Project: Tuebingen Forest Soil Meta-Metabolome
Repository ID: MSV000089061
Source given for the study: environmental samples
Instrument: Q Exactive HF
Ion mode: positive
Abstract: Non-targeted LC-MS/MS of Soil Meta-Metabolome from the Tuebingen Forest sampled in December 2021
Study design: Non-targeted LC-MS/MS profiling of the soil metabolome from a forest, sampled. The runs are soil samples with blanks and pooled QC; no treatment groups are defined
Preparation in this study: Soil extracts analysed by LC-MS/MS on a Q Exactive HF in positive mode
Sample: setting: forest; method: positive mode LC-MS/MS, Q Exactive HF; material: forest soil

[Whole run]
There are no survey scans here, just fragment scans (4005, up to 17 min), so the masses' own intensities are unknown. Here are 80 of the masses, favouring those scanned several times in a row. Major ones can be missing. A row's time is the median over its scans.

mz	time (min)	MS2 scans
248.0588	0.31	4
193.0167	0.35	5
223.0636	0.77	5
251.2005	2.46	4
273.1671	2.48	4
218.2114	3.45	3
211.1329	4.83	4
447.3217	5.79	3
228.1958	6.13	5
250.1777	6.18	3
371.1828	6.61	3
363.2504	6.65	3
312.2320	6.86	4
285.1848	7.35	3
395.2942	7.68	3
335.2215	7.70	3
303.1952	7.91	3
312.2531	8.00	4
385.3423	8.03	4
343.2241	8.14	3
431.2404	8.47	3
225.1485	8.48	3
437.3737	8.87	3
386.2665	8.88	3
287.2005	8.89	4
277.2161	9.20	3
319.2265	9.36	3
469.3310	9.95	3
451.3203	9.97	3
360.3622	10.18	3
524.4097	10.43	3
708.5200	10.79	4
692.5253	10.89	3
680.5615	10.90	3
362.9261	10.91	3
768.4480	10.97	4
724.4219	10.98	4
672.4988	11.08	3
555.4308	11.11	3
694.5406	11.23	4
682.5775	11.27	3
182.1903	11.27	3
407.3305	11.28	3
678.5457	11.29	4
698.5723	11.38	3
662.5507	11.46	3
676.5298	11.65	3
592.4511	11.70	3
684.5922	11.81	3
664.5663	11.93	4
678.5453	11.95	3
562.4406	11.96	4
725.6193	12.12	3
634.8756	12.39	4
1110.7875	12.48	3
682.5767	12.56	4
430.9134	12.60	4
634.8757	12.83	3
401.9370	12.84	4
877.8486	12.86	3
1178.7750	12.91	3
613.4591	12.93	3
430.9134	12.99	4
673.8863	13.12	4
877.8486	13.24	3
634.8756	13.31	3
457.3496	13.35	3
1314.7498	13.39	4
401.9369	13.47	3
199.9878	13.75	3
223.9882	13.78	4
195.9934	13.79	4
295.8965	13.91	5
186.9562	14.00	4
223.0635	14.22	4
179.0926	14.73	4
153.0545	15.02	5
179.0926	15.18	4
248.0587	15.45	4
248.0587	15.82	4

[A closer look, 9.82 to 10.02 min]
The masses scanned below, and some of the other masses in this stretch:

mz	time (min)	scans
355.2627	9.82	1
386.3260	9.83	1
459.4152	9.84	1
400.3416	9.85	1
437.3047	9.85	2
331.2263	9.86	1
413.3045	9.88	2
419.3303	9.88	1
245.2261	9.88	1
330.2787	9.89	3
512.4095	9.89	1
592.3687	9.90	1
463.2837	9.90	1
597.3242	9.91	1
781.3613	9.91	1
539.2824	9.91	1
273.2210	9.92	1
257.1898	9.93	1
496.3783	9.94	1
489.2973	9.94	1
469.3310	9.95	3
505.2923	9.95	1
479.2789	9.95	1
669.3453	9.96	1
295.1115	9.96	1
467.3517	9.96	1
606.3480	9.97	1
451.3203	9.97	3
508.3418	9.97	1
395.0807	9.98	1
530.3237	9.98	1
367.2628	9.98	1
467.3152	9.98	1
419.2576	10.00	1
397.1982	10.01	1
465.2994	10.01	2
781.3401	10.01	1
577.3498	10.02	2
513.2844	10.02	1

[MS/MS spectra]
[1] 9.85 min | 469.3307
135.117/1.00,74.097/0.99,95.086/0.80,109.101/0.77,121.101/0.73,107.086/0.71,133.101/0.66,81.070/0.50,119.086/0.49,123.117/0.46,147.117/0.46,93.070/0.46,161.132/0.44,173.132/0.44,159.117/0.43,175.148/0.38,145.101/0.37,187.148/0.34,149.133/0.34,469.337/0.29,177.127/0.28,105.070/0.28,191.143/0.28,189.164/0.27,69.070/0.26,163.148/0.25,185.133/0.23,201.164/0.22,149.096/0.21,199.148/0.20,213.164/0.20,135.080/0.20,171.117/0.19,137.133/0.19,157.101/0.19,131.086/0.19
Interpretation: Ion formula C30H45O4+; adduct and structure open.
Peak assignments:
  69.070 C5H9+
  81.070 C6H9+
  93.070 C7H9+
  95.086 C7H11+
  105.070 C8H9+
  107.086 C8H11+
  109.101 C8H13+
  119.086 C9H11+
  123.117 C9H15+
  131.086 C10H11+
  135.080 C9H11O+
  137.133 C10H17+
  145.101 C11H13+
  147.117 C11H15+
  149.096 C10H13O+
  149.133 C11H17+
  157.101 C12H13+
  159.117 C12H15+
  161.132 C12H17+
  163.148 C12H19+
  171.117 C13H15+
  173.132 C13H17+
  175.148 C13H19+
  177.127 C12H17O+
  185.133 C14H17+
  187.148 C14H19+
  189.164 C14H21+
  191.143 C13H19O+
  199.148 C15H19+
  201.164 C15H21+
  213.164 C16H21+
  469.337 C30H45O4+ (precursor)

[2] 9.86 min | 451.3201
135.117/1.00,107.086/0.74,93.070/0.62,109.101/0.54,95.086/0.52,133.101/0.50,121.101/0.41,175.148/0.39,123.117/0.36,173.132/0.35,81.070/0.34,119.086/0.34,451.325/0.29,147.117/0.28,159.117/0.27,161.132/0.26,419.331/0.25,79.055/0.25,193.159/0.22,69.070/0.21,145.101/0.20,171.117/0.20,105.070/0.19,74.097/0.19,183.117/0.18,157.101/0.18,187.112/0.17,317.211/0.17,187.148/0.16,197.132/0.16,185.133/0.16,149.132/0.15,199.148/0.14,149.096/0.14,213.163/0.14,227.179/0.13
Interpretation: Ion formula C30H43O3+; adduct and structure open.
Peak assignments:
  69.070 C5H9+
  79.055 C6H7+
  81.070 C6H9+
  93.070 C7H9+
  95.086 C7H11+
  105.070 C8H9+
  107.086 C8H11+
  109.101 C8H13+
  119.086 C9H11+
  123.117 C9H15+
  145.101 C11H13+
  147.117 C11H15+
  149.096 C10H13O+
  149.132 C11H17+
  157.101 C12H13+
  159.117 C12H15+
  161.132 C12H17+
  171.117 C13H15+
  173.132 C13H17+
  175.148 C13H19+
  183.117 C14H15+
  185.133 C14H17+
  187.112 C13H15O+
  187.148 C14H19+
  193.159 C13H21O+
  197.132 C15H17+
  199.148 C15H19+
  213.163 C16H21+
  227.179 C17H23+
  317.211 C20H29O3+
  451.325 C30H43O3+ (precursor)

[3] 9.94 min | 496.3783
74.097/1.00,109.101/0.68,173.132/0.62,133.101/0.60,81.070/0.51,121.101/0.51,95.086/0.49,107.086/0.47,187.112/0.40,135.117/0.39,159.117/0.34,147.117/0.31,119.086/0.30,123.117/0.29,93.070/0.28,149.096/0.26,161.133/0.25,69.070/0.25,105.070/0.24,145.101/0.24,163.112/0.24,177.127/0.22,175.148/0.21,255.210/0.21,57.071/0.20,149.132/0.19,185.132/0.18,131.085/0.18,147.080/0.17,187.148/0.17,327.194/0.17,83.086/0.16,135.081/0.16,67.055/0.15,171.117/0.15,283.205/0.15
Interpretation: Ion formula C32H50NO3+; adduct and structure open.
Peak assignments:
  57.071 C4H9+
  67.055 C5H7+
  69.070 C5H9+
  74.097 C4H12N+
  81.070 C6H9+
  83.086 C6H11+
  93.070 C7H9+
  95.086 C7H11+
  105.070 C8H9+
  107.086 C8H11+
  109.101 C8H13+
  119.086 C9H11+
  123.117 C9H15+
  131.085 C10H11+
  135.081 C9H11O+
  145.101 C11H13+
  147.080 C10H11O+
  147.117 C11H15+
  149.096 C10H13O+
  149.132 C11H17+
  159.117 C12H15+
  161.133 C12H17+
  163.112 C11H15O+
  171.117 C13H15+
  173.132 C13H17+
  175.148 C13H19+
  177.127 C12H17O+
  185.132 C14H17+
  187.112 C13H15O+
  187.148 C14H19+
  255.210 C19H27+
  283.205 C20H27O+

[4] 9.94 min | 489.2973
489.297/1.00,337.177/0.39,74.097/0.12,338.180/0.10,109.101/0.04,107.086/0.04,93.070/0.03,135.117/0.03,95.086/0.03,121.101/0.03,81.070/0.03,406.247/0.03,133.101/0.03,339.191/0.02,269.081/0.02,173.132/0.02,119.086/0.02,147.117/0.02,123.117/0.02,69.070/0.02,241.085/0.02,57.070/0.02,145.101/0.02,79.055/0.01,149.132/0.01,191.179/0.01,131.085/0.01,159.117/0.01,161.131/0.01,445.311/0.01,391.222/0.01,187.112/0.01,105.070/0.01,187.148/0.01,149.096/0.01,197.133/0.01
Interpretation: Ion formula C30H42NaO4+; adduct and structure open. Another ion of the same compound would help confirm this.

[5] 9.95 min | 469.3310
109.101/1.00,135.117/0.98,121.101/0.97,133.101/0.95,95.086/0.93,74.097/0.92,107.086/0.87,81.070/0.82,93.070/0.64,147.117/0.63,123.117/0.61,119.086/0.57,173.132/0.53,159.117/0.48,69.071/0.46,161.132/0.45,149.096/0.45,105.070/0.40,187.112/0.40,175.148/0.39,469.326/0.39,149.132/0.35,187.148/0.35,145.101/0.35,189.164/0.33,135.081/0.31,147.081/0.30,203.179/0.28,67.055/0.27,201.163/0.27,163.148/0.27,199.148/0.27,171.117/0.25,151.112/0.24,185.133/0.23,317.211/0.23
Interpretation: Ion formula C30H45O4+; adduct and structure open. Likely class: Prenol lipids.
Peak assignments:
  67.055 C5H7+
  69.071 C5H9+
  81.070 C6H9+
  93.070 C7H9+
  95.086 C7H11+
  105.070 C8H9+
  107.086 C8H11+
  109.101 C8H13+
  119.086 C9H11+
  123.117 C9H15+
  135.081 C9H11O+
  145.101 C11H13+
  147.081 C10H11O+
  147.117 C11H15+
  149.096 C10H13O+
  149.132 C11H17+
  151.112 C10H15O+
  159.117 C12H15+
  161.132 C12H17+
  163.148 C12H19+
  171.117 C13H15+
  173.132 C13H17+
  175.148 C13H19+
  185.133 C14H17+
  187.112 C13H15O+
  187.148 C14H19+
  189.164 C14H21+
  199.148 C15H19+
  201.163 C15H21+
  203.179 C15H23+
  317.211 C20H29O3+
  469.326 C30H45O4+ (precursor)

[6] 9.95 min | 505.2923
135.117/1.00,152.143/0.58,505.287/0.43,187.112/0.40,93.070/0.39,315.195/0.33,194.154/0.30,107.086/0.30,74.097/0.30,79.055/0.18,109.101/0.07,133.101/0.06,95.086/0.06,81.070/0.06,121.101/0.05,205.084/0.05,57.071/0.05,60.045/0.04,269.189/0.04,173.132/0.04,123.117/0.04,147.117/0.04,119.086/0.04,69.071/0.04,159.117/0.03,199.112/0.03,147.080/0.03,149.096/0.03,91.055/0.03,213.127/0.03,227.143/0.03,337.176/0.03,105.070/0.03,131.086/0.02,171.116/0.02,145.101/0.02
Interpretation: Ion formula C30H42NaO5+; adduct and structure open. Another ion of the same compound would help confirm this.
Peak assignments:
  57.071 C4H9+
  79.055 C6H7+
  81.070 C6H9+
  93.070 C7H9+
  95.086 C7H11+
  107.086 C8H11+
  109.101 C8H13+
  187.112 C13H15O+
  205.084 C10H14NaO3+
  315.195 C20H27O3+
  505.287 C30H42NaO5+ (precursor)

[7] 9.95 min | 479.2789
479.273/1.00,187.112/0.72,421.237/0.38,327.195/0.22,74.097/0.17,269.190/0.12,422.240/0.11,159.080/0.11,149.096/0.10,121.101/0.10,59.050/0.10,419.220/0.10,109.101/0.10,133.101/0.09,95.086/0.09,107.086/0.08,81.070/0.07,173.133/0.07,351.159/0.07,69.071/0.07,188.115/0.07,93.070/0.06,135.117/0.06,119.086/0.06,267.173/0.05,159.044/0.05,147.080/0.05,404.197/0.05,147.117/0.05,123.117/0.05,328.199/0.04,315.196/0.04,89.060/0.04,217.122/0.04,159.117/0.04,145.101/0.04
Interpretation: Low-mass fragments fit 173.133 C13H17+, 159.117 C12H15+, 149.096 C10H13O+, 147.117 C11H15+, 147.080 C10H11O+, 145.101 C11H13+, 123.117 C9H15+, 119.086 C9H11+, 109.101 C8H13+, 107.086 C8H11+, 95.086 C7H11+, 93.070 C7H9+, 81.070 C6H9+. No confident formula. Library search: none.

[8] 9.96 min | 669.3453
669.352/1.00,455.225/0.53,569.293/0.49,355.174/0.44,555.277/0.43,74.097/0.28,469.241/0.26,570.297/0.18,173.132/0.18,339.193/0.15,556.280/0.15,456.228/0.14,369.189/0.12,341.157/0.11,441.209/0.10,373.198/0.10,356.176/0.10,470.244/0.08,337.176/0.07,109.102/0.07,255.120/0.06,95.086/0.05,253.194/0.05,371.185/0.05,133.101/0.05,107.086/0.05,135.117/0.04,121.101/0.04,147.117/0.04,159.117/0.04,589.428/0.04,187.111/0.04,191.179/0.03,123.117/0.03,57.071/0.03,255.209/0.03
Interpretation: Low-mass fragments fit 173.132 C13H17+, 159.117 C12H15+, 147.117 C11H15+, 123.117 C9H15+, 109.102 C8H13+, 107.086 C8H11+, 95.086 C7H11+. No confident formula. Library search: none.

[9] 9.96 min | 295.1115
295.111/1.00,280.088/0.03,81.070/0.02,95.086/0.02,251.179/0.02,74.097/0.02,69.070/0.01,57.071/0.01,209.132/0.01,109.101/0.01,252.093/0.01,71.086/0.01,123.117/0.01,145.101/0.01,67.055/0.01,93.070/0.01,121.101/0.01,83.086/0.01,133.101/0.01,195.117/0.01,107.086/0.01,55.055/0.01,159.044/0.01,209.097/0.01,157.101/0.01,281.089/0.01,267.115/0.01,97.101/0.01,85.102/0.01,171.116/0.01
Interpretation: Low-mass fragments fit 157.101 C12H13+, 145.101 C11H13+, 123.117 C9H15+, 109.101 C8H13+, 107.086 C8H11+, 97.101 C7H13+, 95.086 C7H11+, 93.070 C7H9+, 85.102 C6H13+, 83.086 C6H11+, 81.070 C6H9+, 71.086 C5H11+, 67.055 C5H7+. No confident formula. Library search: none.

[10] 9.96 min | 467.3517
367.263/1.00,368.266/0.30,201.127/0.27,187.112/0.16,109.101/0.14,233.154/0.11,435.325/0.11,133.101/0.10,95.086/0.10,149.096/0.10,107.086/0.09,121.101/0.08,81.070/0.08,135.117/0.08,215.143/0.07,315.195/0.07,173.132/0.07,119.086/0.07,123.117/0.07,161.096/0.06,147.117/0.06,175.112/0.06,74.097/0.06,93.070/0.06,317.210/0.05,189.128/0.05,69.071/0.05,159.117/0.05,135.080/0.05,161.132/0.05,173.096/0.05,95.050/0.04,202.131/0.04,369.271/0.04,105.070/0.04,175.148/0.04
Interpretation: Best ion formula, uncertain: C31H47O3+.
Peak assignments:
  69.071 C5H9+
  81.070 C6H9+
  93.070 C7H9+
  95.050 C6H7O+
  95.086 C7H11+
  105.070 C8H9+
  107.086 C8H11+
  109.101 C8H13+
  119.086 C9H11+
  123.117 C9H15+
  135.080 C9H11O+
  147.117 C11H15+
  149.096 C10H13O+
  159.117 C12H15+
  161.096 C11H13O+
  161.132 C12H17+
  173.096 C12H13O+
  173.132 C13H17+
  175.112 C12H15O+
  175.148 C13H19+
  187.112 C13H15O+
  189.128 C13H17O+
  201.127 C14H17O+
  215.143 C15H19O+
  233.154 C15H21O2+
  315.195 C20H27O3+
  317.210 C20H29O3+
  367.263 C25H35O2+
  435.325 C30H43O2+ (CH4O lost)

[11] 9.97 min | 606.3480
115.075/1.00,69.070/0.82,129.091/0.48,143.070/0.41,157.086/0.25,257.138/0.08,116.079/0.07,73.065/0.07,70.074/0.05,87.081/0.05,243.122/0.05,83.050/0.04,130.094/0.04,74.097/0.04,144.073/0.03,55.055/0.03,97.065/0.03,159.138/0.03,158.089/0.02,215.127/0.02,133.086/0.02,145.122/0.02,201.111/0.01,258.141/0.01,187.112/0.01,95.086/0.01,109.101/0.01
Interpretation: Best ion formula, uncertain: C29H52NO12+.
Peak assignments:
  69.070 C5H9+
  73.065 C4H9O+
  83.050 C5H7O+
  87.081 C5H11O+
  115.075 C6H11O2+
  129.091 C7H13O2+
  143.070 C7H11O3+
  157.086 C8H13O3+
  243.122 C12H19O5+
  257.138 C13H21O5+

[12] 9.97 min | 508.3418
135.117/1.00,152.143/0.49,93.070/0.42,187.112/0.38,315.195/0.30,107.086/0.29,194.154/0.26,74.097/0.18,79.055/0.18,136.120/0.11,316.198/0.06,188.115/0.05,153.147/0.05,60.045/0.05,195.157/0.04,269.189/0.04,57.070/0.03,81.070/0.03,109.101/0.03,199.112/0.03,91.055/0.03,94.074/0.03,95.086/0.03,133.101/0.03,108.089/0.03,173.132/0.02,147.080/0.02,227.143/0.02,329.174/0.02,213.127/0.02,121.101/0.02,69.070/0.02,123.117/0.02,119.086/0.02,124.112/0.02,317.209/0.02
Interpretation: Ion formula C32H46NO4+; adduct and structure open. Another ion of the same compound would help confirm this.
Peak assignments:
  60.045 C2H6NO+
  74.097 C4H12N+
  79.055 C6H7+
  93.070 C7H9+
  107.086 C8H11+
  152.143 C10H18N+
  187.112 C13H15O+
  194.154 C12H20NO+
  315.195 C20H27O3+

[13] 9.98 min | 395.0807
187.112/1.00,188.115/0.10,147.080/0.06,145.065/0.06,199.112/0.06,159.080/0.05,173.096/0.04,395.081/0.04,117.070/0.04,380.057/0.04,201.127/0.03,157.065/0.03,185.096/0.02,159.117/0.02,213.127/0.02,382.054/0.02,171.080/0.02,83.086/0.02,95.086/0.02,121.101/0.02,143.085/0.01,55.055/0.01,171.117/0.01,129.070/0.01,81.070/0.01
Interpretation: Low-mass fragments fit 159.080 C11H11O+, 147.080 C10H11O+, 145.065 C10H9O+. Candidate ion formulas, none certain: C19H21ClO5P+ 0.24; C20H21Cl2O4+ 0.10. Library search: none.

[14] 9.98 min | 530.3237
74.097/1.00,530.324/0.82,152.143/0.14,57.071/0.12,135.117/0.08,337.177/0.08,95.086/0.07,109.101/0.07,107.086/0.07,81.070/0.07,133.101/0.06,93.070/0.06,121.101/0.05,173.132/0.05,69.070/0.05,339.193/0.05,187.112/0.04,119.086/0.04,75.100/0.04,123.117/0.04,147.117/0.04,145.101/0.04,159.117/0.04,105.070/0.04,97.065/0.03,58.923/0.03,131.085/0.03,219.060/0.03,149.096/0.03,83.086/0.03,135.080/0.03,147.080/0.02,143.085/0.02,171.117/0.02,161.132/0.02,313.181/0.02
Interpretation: Low-mass fragments fit 173.132 C13H17+, 152.143 C10H18N+, 109.101 C8H13+, 107.086 C8H11+, 95.086 C7H11+, 93.070 C7H9+, 81.070 C6H9+. No confident formula. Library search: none.

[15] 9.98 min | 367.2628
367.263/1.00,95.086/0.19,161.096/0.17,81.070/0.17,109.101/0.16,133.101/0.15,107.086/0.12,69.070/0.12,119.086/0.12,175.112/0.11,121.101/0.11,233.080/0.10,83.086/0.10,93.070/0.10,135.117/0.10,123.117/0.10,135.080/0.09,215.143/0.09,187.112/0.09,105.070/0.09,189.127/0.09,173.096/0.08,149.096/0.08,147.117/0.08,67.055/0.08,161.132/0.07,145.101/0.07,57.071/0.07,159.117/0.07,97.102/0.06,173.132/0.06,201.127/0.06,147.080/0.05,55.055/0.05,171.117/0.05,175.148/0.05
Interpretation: Ion formula C25H35O2+; adduct and structure open.
Peak assignments:
  55.055 C4H7+
  57.071 C4H9+
  67.055 C5H7+
  69.070 C5H9+
  81.070 C6H9+
  83.086 C6H11+
  93.070 C7H9+
  95.086 C7H11+
  97.102 C7H13+
  105.070 C8H9+
  107.086 C8H11+
  109.101 C8H13+
  119.086 C9H11+
  123.117 C9H15+
  135.080 C9H11O+
  145.101 C11H13+
  147.080 C10H11O+
  147.117 C11H15+
  149.096 C10H13O+
  159.117 C12H15+
  161.096 C11H13O+
  161.132 C12H17+
  171.117 C13H15+
  173.096 C12H13O+
  173.132 C13H17+
  175.112 C12H15O+
  175.148 C13H19+
  187.112 C13H15O+
  189.127 C13H17O+
  201.127 C14H17O+
  215.143 C15H19O+
  367.263 C25H35O2+ (precursor)

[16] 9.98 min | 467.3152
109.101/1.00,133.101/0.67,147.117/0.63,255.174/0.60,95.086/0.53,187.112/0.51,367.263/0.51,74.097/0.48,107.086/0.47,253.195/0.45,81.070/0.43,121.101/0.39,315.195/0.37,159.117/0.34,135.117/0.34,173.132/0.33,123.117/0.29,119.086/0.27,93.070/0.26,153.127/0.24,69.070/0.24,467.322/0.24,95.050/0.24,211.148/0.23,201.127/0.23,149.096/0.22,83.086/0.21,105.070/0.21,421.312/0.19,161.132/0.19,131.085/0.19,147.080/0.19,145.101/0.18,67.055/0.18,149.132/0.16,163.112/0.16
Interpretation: Ion formula C30H43O4+; adduct and structure open.
Peak assignments:
  67.055 C5H7+
  69.070 C5H9+
  81.070 C6H9+
  83.086 C6H11+
  93.070 C7H9+
  95.050 C6H7O+
  95.086 C7H11+
  105.070 C8H9+
  107.086 C8H11+
  109.101 C8H13+
  119.086 C9H11+
  123.117 C9H15+
  131.085 C10H11+
  145.101 C11H13+
  147.080 C10H11O+
  147.117 C11H15+
  149.096 C10H13O+
  149.132 C11H17+
  153.127 C10H17O+
  159.117 C12H15+
  161.132 C12H17+
  163.112 C11H15O+
  173.132 C13H17+
  187.112 C13H15O+
  201.127 C14H17O+
  211.148 C16H19+
  253.195 C19H25+
  255.174 C18H23O+
  315.195 C20H27O3+
  367.263 C25H35O2+

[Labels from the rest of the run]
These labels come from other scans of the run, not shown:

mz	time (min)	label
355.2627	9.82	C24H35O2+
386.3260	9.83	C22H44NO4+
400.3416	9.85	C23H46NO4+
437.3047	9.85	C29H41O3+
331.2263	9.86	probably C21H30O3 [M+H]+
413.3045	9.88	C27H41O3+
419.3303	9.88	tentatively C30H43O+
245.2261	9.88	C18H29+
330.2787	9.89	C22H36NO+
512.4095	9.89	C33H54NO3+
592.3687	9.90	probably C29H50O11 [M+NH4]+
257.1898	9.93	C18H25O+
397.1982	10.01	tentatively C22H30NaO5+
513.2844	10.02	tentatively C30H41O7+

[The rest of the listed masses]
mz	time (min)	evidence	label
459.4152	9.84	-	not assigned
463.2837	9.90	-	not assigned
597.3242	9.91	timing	probably [M+Na]+ of the molecule that gives 592.3687 (C29H50O11)
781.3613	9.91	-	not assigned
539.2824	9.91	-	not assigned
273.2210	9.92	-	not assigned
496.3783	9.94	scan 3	C32H50NO3+
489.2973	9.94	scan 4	probably C30H42NaO4+
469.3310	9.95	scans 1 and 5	C30H45O4+
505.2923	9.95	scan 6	probably C30H42NaO5+
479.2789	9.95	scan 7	not assigned
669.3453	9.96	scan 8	not assigned
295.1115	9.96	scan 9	not assigned
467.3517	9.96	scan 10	tentatively C31H47O3+
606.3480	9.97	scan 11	tentatively C29H52NO12+
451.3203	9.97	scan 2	C30H43O3+
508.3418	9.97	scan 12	probably C32H46NO4+
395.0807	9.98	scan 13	not assigned
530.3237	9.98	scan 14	not assigned
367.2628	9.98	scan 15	C25H35O2+
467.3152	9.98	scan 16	C30H43O4+
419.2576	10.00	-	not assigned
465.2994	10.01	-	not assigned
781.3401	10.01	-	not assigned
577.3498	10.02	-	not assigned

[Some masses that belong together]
- At 9.90 min, 2 masses probably come from one molecule, C29H50O11: 592.3687 [M+NH4]+ and 597.3242 [M+Na]+.